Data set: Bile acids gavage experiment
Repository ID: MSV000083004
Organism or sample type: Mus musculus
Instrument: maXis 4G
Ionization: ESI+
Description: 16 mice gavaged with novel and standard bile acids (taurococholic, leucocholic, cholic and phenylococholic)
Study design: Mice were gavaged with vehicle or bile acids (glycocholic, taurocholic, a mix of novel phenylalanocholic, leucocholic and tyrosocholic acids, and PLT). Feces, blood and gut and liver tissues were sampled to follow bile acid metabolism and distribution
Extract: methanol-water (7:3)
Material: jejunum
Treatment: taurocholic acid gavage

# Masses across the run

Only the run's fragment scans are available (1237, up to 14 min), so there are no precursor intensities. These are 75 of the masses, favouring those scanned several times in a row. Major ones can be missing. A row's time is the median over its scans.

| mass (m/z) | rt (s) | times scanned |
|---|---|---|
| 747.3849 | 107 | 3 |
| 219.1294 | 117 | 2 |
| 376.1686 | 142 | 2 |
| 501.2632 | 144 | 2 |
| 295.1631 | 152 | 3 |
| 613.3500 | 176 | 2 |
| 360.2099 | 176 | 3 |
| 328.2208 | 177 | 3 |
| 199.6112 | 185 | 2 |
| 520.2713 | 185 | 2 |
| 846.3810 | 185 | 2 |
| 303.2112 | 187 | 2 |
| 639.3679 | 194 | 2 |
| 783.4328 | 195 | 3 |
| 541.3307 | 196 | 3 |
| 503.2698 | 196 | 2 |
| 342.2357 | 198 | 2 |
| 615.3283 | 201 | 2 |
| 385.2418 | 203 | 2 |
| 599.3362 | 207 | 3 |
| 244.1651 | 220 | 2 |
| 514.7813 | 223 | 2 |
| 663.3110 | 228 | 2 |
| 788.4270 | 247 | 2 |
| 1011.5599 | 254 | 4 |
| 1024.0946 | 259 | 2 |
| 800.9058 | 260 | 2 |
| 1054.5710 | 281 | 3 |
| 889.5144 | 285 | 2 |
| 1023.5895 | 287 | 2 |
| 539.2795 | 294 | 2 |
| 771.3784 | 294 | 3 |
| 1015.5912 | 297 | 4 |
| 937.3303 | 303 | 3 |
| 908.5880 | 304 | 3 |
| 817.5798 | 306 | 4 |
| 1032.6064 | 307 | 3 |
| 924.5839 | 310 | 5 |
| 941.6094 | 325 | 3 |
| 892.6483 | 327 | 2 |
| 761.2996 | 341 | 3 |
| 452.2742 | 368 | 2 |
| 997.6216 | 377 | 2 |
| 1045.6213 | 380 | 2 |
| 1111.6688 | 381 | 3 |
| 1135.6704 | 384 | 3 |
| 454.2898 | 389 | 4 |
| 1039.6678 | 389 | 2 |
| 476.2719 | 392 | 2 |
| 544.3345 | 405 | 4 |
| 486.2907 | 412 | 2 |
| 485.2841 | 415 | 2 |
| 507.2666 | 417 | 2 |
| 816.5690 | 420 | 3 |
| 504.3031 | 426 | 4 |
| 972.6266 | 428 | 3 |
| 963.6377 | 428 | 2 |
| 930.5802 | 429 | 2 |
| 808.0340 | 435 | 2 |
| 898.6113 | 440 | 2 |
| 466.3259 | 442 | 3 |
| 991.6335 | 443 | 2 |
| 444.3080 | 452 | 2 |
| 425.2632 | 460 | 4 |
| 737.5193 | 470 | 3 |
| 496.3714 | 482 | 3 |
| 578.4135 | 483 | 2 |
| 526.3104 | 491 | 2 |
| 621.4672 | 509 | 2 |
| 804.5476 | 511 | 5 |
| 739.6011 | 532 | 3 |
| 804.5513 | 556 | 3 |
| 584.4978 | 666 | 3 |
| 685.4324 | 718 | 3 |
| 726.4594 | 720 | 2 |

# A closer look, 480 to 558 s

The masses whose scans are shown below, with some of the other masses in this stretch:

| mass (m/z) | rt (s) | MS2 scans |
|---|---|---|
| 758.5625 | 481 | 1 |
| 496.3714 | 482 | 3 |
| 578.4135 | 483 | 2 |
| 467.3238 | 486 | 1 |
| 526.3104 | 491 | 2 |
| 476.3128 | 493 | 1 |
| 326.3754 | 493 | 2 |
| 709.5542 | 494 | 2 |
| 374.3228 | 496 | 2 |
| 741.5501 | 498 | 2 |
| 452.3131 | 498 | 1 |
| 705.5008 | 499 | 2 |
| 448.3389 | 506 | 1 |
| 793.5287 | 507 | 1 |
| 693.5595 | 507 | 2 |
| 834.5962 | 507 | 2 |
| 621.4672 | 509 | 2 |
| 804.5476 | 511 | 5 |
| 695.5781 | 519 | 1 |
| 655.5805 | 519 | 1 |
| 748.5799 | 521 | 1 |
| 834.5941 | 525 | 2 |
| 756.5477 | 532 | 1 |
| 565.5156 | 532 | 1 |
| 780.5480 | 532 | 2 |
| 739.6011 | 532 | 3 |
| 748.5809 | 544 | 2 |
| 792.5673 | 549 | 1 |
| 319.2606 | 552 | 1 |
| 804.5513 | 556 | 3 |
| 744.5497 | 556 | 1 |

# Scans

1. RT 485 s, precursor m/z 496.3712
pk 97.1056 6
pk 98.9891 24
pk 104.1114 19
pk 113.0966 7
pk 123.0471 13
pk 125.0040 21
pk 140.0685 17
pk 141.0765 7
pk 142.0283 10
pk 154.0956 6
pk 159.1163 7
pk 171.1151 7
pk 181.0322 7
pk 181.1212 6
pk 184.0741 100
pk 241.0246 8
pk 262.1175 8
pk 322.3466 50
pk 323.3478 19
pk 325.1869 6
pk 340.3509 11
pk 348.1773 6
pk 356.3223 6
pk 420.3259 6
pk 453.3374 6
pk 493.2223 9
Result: Ion C25H55NO6P+, likely [M+H]+ of C25H54NO6P; structure open. A better scan would help confirm this. Estimated probability 0.75.
Chance of each structure for C25H54NO6P [M+H]+:
0.29 1-O-Hexadecyl-2-O-methyl-rac-glycero-3-phosphocholine, CCCCCCCCCCCCCCCCOCC(COP(=O)([O-])OCC[N+](C)(C)C)OC
0.09 1-O-hexadecyl-2-C-methyl-3-phosphatidylcholine, CCCCCCCCCCCCCCCCOCC(C)(O)COP(=O)([O-])OCC[N+](C)(C)C
0.62 none of these
Peaks:
420.3259 C22H47NO4P+ (C3H8O2 lost)
322.3466 C22H44N+
184.0741 C5H15NO4P+
159.1163 C12H15+
113.0966 C7H13O+

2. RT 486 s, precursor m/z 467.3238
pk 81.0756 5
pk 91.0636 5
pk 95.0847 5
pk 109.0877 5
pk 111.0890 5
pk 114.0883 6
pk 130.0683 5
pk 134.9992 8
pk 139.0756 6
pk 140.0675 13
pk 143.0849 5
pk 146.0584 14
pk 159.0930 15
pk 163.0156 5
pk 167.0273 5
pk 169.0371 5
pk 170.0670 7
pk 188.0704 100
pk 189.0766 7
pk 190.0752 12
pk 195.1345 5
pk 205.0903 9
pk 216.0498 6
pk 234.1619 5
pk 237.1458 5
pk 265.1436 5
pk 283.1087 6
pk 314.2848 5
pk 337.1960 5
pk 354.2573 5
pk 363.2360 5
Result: Likely the lipid FA 18:2 amide of tryptophan (C29H42N2O3, [M+H]+). Estimated probability 0.76.
Peaks:
314.2848 C22H36N+ (C7H7NO3 lost)
283.1087 C16H15N2O3+ (C13H28 lost)
188.0704 C11H10NO2+
143.0849 C11H11+
139.0756 C8H11O2+
95.0847 C7H11+

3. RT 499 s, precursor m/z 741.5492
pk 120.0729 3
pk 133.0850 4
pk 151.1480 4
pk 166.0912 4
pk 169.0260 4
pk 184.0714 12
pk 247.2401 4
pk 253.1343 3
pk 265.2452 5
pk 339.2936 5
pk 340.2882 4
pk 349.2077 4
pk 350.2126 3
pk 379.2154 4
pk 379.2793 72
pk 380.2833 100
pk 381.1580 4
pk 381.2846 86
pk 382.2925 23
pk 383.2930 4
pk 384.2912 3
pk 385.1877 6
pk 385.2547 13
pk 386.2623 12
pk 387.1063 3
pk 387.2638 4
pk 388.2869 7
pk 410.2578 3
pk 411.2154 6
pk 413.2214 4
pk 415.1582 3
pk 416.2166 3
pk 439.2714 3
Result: Tentative composition C41H78N2O7P+. This ion alone may not settle the call.

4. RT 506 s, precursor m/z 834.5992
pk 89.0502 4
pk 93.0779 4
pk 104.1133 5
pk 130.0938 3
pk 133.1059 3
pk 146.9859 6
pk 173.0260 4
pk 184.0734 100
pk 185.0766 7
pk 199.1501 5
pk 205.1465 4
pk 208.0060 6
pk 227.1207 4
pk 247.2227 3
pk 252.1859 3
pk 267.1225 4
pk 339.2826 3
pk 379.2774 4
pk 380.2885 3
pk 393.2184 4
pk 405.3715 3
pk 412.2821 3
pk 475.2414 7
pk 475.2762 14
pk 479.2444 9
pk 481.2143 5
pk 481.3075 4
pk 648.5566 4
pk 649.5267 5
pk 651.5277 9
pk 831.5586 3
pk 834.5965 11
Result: Likely the lipid PC 40:6 (C48H84NO8P, [M+H]+). A better scan would help confirm this. Estimated probability 0.71.
Peaks:
834.5965 C48H85NO8P+ precursor
648.5566 C40H74NO5+ (C8H11O3P lost)
481.3075 C27H46O5P+
393.2184 C22H34O4P+
184.0734 C5H15NO4P+

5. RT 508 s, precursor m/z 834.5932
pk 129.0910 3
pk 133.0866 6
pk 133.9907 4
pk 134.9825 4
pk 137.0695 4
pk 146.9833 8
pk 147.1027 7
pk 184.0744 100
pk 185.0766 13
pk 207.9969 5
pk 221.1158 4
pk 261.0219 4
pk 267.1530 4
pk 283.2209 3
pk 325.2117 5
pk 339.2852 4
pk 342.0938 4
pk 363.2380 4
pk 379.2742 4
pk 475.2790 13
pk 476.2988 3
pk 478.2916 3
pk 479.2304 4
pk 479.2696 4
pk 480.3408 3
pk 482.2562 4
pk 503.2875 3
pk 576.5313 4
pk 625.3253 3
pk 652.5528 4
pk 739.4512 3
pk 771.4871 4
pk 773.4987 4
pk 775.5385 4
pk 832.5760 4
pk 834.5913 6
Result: Ion C48H85NO8P+, likely [M+H]+ of C48H84NO8P; structure open. Estimated probability 0.76. Likely class: Glycerophospholipids.
Peaks:
184.0744 C5H15NO4P+
147.1027 C7H15O3+
146.9833 C4H4O4P+

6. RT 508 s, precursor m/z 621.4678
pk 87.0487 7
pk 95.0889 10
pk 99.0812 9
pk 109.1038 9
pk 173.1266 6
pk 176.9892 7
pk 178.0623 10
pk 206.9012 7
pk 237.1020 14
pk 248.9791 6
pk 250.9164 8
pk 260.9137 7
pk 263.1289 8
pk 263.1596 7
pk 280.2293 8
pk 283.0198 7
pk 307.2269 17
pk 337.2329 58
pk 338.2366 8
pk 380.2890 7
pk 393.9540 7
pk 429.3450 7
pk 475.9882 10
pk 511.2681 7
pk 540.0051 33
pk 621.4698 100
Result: Tentative composition C35H66NaO7+. A better scan would help confirm this.

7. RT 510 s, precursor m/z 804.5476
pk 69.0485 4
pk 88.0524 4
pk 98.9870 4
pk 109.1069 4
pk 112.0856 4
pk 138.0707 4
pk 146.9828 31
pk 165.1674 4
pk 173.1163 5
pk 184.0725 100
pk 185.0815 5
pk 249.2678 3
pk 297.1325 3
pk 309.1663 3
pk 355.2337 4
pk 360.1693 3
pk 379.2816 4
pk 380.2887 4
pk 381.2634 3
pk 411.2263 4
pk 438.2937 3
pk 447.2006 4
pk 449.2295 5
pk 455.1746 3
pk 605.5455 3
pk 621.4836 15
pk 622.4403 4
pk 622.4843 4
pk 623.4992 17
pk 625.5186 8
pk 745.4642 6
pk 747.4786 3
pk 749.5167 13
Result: Ion C46H79NO8P+, likely [M+H]+ of C46H78NO8P; structure open. Estimated probability 0.87. Likely class: Glycerophospholipids.
Peaks:
749.5167 C46H72NO5P+•
623.4992 C34H72O7P+ (C12H7NO lost)
621.4836 C34H70O7P+ (C12H9NO lost)
449.2295 C21H38O8P+
185.0815 C9H13O4+
184.0725 C5H15NO4P+

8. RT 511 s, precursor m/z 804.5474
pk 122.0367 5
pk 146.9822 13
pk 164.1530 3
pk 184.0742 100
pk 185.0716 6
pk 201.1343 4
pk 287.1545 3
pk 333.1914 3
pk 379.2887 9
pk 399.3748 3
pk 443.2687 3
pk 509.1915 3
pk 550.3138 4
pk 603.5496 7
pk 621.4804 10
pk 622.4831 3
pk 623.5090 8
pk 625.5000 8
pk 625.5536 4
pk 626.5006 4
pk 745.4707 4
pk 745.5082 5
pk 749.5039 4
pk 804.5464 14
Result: Ion C46H79NO8P+, likely [M+H]+ of C46H78NO8P; structure open. Estimated probability 0.84. Likely class: Glycerophospholipids.
Peaks:
804.5464 C46H79NO8P+ precursor
625.5536 C42H73O3+ (C4H6NO5P lost)
625.5000 C44H65O2+
184.0742 C5H15NO4P+

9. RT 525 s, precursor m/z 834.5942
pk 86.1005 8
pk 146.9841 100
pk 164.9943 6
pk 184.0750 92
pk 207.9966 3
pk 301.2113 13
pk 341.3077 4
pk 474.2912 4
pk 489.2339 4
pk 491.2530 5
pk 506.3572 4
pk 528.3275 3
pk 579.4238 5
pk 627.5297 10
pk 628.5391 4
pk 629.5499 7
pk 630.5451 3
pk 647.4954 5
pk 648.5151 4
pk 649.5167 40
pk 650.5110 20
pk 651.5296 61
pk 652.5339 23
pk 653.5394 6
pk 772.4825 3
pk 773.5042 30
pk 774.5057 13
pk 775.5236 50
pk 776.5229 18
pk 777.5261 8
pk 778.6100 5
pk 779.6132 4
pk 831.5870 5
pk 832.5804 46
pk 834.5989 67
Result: Ion C48H85NO8P+, likely [M+H]+ of C48H84NO8P; structure open. Estimated probability 0.80. Likely class: Glycerophospholipids. A better scan would help confirm this.
Peaks:
834.5989 C48H85NO8P+ precursor
778.6100 C46H85NO6P+ (C2O2 lost)
776.5229 C44H75NO8P+ (C4H10 lost)
650.5110 C35H73NO7P+ (C13H12O lost)
648.5151 C39H71NO4P+ (C9H14O4 lost)
629.5499 C41H73O4+
184.0750 C12H10NO+
164.9943 C4H6O5P+
146.9841 C4H4O4P+

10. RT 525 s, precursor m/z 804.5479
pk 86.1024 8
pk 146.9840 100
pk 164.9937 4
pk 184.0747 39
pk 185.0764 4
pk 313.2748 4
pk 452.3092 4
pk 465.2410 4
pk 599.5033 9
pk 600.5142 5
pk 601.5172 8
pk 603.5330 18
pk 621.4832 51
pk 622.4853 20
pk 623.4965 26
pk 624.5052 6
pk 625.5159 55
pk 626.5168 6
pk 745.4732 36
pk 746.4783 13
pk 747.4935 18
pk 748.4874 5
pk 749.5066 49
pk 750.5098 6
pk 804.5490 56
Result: No formula scored well. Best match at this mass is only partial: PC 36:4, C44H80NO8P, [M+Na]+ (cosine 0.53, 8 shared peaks).

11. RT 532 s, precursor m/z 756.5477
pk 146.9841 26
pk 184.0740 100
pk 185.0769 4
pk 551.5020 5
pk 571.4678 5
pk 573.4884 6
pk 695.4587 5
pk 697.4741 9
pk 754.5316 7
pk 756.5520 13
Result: Ion C42H79NO8P+, likely [M+H]+ of C42H78NO8P; structure open. Estimated probability 0.87. Likely class: Glycerophospholipids.
Peaks:
756.5520 C42H79NO8P+ precursor
573.4884 C37H65O4+ (C5H14NO4P lost)
551.5020 C35H67O4+
184.0740 C5H15NO4P+
146.9841 C4H4O4P+

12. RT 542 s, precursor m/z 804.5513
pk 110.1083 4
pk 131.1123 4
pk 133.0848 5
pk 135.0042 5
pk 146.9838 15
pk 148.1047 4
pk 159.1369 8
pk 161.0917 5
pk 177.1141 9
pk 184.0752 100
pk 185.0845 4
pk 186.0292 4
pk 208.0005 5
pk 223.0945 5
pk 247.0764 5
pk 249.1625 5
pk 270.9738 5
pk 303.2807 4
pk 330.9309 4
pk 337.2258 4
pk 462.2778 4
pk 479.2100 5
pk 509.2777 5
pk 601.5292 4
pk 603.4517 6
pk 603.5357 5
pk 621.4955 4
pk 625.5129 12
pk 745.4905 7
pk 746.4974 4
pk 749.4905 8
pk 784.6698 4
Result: Tentative composition C46H79NO8P+. Estimated probability 0.66. Likely class: Glycerophospholipids.
Peaks:
603.5357 C39H71O4+
603.4517 C37H64O4P+
462.2778 C26H41NO4P+
249.1625 C12H26O3P+
247.0764 C17H11O2+
208.0005 C5H7NO6P+
184.0752 C12H10NO+
146.9838 C4H4O4P+

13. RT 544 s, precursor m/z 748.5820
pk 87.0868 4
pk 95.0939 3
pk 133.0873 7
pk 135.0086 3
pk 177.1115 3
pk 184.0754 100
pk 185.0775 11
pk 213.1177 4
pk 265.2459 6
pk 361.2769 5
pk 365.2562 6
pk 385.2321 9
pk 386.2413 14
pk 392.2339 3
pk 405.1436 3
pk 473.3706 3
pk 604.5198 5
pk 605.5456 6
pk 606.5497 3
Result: Ion C41H83NO8P+, likely [M+H]+ of C41H82NO8P; structure open. Estimated probability 0.78. Likely class: Glycerophospholipids.
Peaks:
184.0754 C12H10NO+

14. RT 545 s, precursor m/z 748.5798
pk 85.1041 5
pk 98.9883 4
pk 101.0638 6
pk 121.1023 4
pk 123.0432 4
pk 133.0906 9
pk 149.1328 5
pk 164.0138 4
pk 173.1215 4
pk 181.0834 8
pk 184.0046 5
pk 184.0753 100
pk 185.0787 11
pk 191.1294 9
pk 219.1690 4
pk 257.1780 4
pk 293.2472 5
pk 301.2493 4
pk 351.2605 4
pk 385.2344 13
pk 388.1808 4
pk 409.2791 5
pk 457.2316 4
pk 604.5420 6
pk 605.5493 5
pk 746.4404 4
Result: Likely the lipid PC 33:0 (C41H82NO8P, [M+H]+). Estimated probability 0.86.
Peaks:
605.5493 C39H73O4+
604.5420 C35H75NO4P+ (C6H8O4 lost)
385.2344 C17H38O7P+
293.2472 C19H33O2+
184.0753 C12H10NO+
149.1328 C11H17+
123.0432 C7H7O2+

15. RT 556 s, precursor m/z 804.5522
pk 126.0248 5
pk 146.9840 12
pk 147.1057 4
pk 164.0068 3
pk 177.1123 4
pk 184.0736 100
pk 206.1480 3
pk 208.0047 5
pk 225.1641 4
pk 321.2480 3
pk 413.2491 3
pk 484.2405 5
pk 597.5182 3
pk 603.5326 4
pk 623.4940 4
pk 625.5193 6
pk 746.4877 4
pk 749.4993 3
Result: Ion C46H79NO8P+, likely [M+H]+ of C46H78NO8P; structure open. Estimated probability 0.76. Likely class: Glycerophospholipids.
Peaks:
184.0736 C5H15NO4P+
146.9840 C4H4O4P+

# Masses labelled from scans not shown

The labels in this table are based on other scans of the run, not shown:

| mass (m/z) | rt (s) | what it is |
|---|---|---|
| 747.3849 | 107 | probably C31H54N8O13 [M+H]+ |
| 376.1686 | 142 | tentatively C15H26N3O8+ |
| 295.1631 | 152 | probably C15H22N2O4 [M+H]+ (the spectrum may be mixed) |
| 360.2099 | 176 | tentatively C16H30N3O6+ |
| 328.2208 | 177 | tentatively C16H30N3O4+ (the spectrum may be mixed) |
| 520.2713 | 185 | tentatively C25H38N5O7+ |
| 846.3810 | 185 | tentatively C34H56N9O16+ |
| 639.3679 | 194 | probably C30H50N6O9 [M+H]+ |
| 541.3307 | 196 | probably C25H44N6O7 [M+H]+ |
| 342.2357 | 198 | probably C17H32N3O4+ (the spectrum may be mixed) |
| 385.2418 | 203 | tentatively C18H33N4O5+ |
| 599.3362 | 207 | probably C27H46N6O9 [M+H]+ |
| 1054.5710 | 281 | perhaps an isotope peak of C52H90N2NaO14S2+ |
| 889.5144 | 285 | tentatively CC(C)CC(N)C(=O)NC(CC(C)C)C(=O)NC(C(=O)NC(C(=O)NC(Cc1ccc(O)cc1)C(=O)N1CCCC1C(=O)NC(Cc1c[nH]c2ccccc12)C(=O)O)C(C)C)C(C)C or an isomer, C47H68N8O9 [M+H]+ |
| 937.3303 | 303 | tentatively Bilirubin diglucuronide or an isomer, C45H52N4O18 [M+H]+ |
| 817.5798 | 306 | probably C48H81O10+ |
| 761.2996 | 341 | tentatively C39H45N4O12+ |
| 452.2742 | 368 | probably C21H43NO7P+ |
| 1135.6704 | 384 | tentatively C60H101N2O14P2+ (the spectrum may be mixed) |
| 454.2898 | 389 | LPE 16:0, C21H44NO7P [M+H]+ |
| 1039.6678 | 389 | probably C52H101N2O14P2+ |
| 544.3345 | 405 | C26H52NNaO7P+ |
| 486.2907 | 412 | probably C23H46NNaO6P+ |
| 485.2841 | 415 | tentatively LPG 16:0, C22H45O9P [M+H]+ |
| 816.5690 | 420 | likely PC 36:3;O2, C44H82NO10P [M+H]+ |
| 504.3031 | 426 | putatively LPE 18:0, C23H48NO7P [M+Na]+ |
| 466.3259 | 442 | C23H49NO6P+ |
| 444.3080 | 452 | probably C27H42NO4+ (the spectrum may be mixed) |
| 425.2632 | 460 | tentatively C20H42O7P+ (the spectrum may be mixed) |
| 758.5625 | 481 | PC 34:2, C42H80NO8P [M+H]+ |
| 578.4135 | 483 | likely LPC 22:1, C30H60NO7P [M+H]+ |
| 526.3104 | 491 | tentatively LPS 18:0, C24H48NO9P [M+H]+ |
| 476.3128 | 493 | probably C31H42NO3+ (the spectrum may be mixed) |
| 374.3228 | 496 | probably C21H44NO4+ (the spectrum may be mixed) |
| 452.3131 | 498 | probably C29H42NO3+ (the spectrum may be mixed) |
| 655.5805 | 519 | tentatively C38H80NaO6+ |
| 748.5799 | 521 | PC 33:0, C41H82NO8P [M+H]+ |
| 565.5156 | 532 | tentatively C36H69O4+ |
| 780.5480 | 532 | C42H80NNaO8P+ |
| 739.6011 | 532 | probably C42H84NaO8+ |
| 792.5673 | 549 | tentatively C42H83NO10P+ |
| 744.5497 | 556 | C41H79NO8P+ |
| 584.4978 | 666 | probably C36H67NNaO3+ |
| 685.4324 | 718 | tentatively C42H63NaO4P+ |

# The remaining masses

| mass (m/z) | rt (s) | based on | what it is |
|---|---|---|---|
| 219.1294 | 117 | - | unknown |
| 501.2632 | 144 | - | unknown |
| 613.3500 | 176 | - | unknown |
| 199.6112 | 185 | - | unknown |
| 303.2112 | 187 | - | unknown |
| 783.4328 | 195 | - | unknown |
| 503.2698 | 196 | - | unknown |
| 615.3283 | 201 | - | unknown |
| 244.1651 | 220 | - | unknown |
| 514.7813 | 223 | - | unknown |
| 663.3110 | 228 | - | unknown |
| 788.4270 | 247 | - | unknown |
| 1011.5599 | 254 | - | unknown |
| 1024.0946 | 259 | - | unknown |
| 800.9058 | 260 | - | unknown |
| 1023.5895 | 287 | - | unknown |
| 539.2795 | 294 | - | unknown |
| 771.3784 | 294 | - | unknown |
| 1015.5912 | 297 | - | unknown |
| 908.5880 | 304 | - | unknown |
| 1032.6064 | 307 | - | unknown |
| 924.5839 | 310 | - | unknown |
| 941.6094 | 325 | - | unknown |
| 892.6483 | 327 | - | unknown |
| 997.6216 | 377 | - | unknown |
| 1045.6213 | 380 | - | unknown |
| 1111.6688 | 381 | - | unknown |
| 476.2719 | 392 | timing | probably [M+Na]+ of the molecule that gives 454.2898 (LPE 16:0) |
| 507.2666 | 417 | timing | probably [M+Na]+ of the molecule that gives 485.2841 (tentatively LPG 16:0) |
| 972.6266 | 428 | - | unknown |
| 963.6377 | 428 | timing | probably [2M+H]+ of the molecule that gives 504.3031 (putatively LPE 18:0) |
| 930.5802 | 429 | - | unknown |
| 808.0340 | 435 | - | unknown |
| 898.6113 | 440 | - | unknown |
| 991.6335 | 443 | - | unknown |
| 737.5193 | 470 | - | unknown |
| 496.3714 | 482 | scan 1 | probably C25H54NO6P [M+H]+ |
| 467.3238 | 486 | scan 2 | likely FA 18:2 amide of tryptophan, C29H42N2O3 [M+H]+ |
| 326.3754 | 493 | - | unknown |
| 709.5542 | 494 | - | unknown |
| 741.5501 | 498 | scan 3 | tentatively C41H78N2O7P+ |
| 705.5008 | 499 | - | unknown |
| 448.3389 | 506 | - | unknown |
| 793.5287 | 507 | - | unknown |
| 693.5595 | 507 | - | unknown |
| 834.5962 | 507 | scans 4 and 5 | likely PC 40:6, C48H84NO8P [M+H]+ |
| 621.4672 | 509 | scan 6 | tentatively C35H66NaO7+ |
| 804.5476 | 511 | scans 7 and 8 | probably C46H78NO8P [M+H]+ |
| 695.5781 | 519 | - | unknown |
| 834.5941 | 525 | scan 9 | probably C48H84NO8P [M+H]+ |
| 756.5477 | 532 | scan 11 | probably C42H78NO8P [M+H]+ |
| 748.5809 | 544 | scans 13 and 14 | likely PC 33:0, C41H82NO8P [M+H]+ |
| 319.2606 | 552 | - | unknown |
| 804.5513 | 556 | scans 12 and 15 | probably C46H78NO8P [M+H]+ |
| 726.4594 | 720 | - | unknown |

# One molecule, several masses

- At 389 s, 2 masses probably come from one molecule, LPE 16:0 (C21H44NO7P): 454.2898 [M+H]+ and 476.2719 [M+Na]+.
- At 415 s, 2 masses probably come from one molecule, tentatively LPG 16:0 (C22H45O9P): 485.2841 [M+H]+ and 507.2666 [M+Na]+.
- At 426 s, 2 masses probably come from one molecule, putatively LPE 18:0 (C23H48NO7P): 504.3031 [M+Na]+ and 963.6377 [2M+H]+.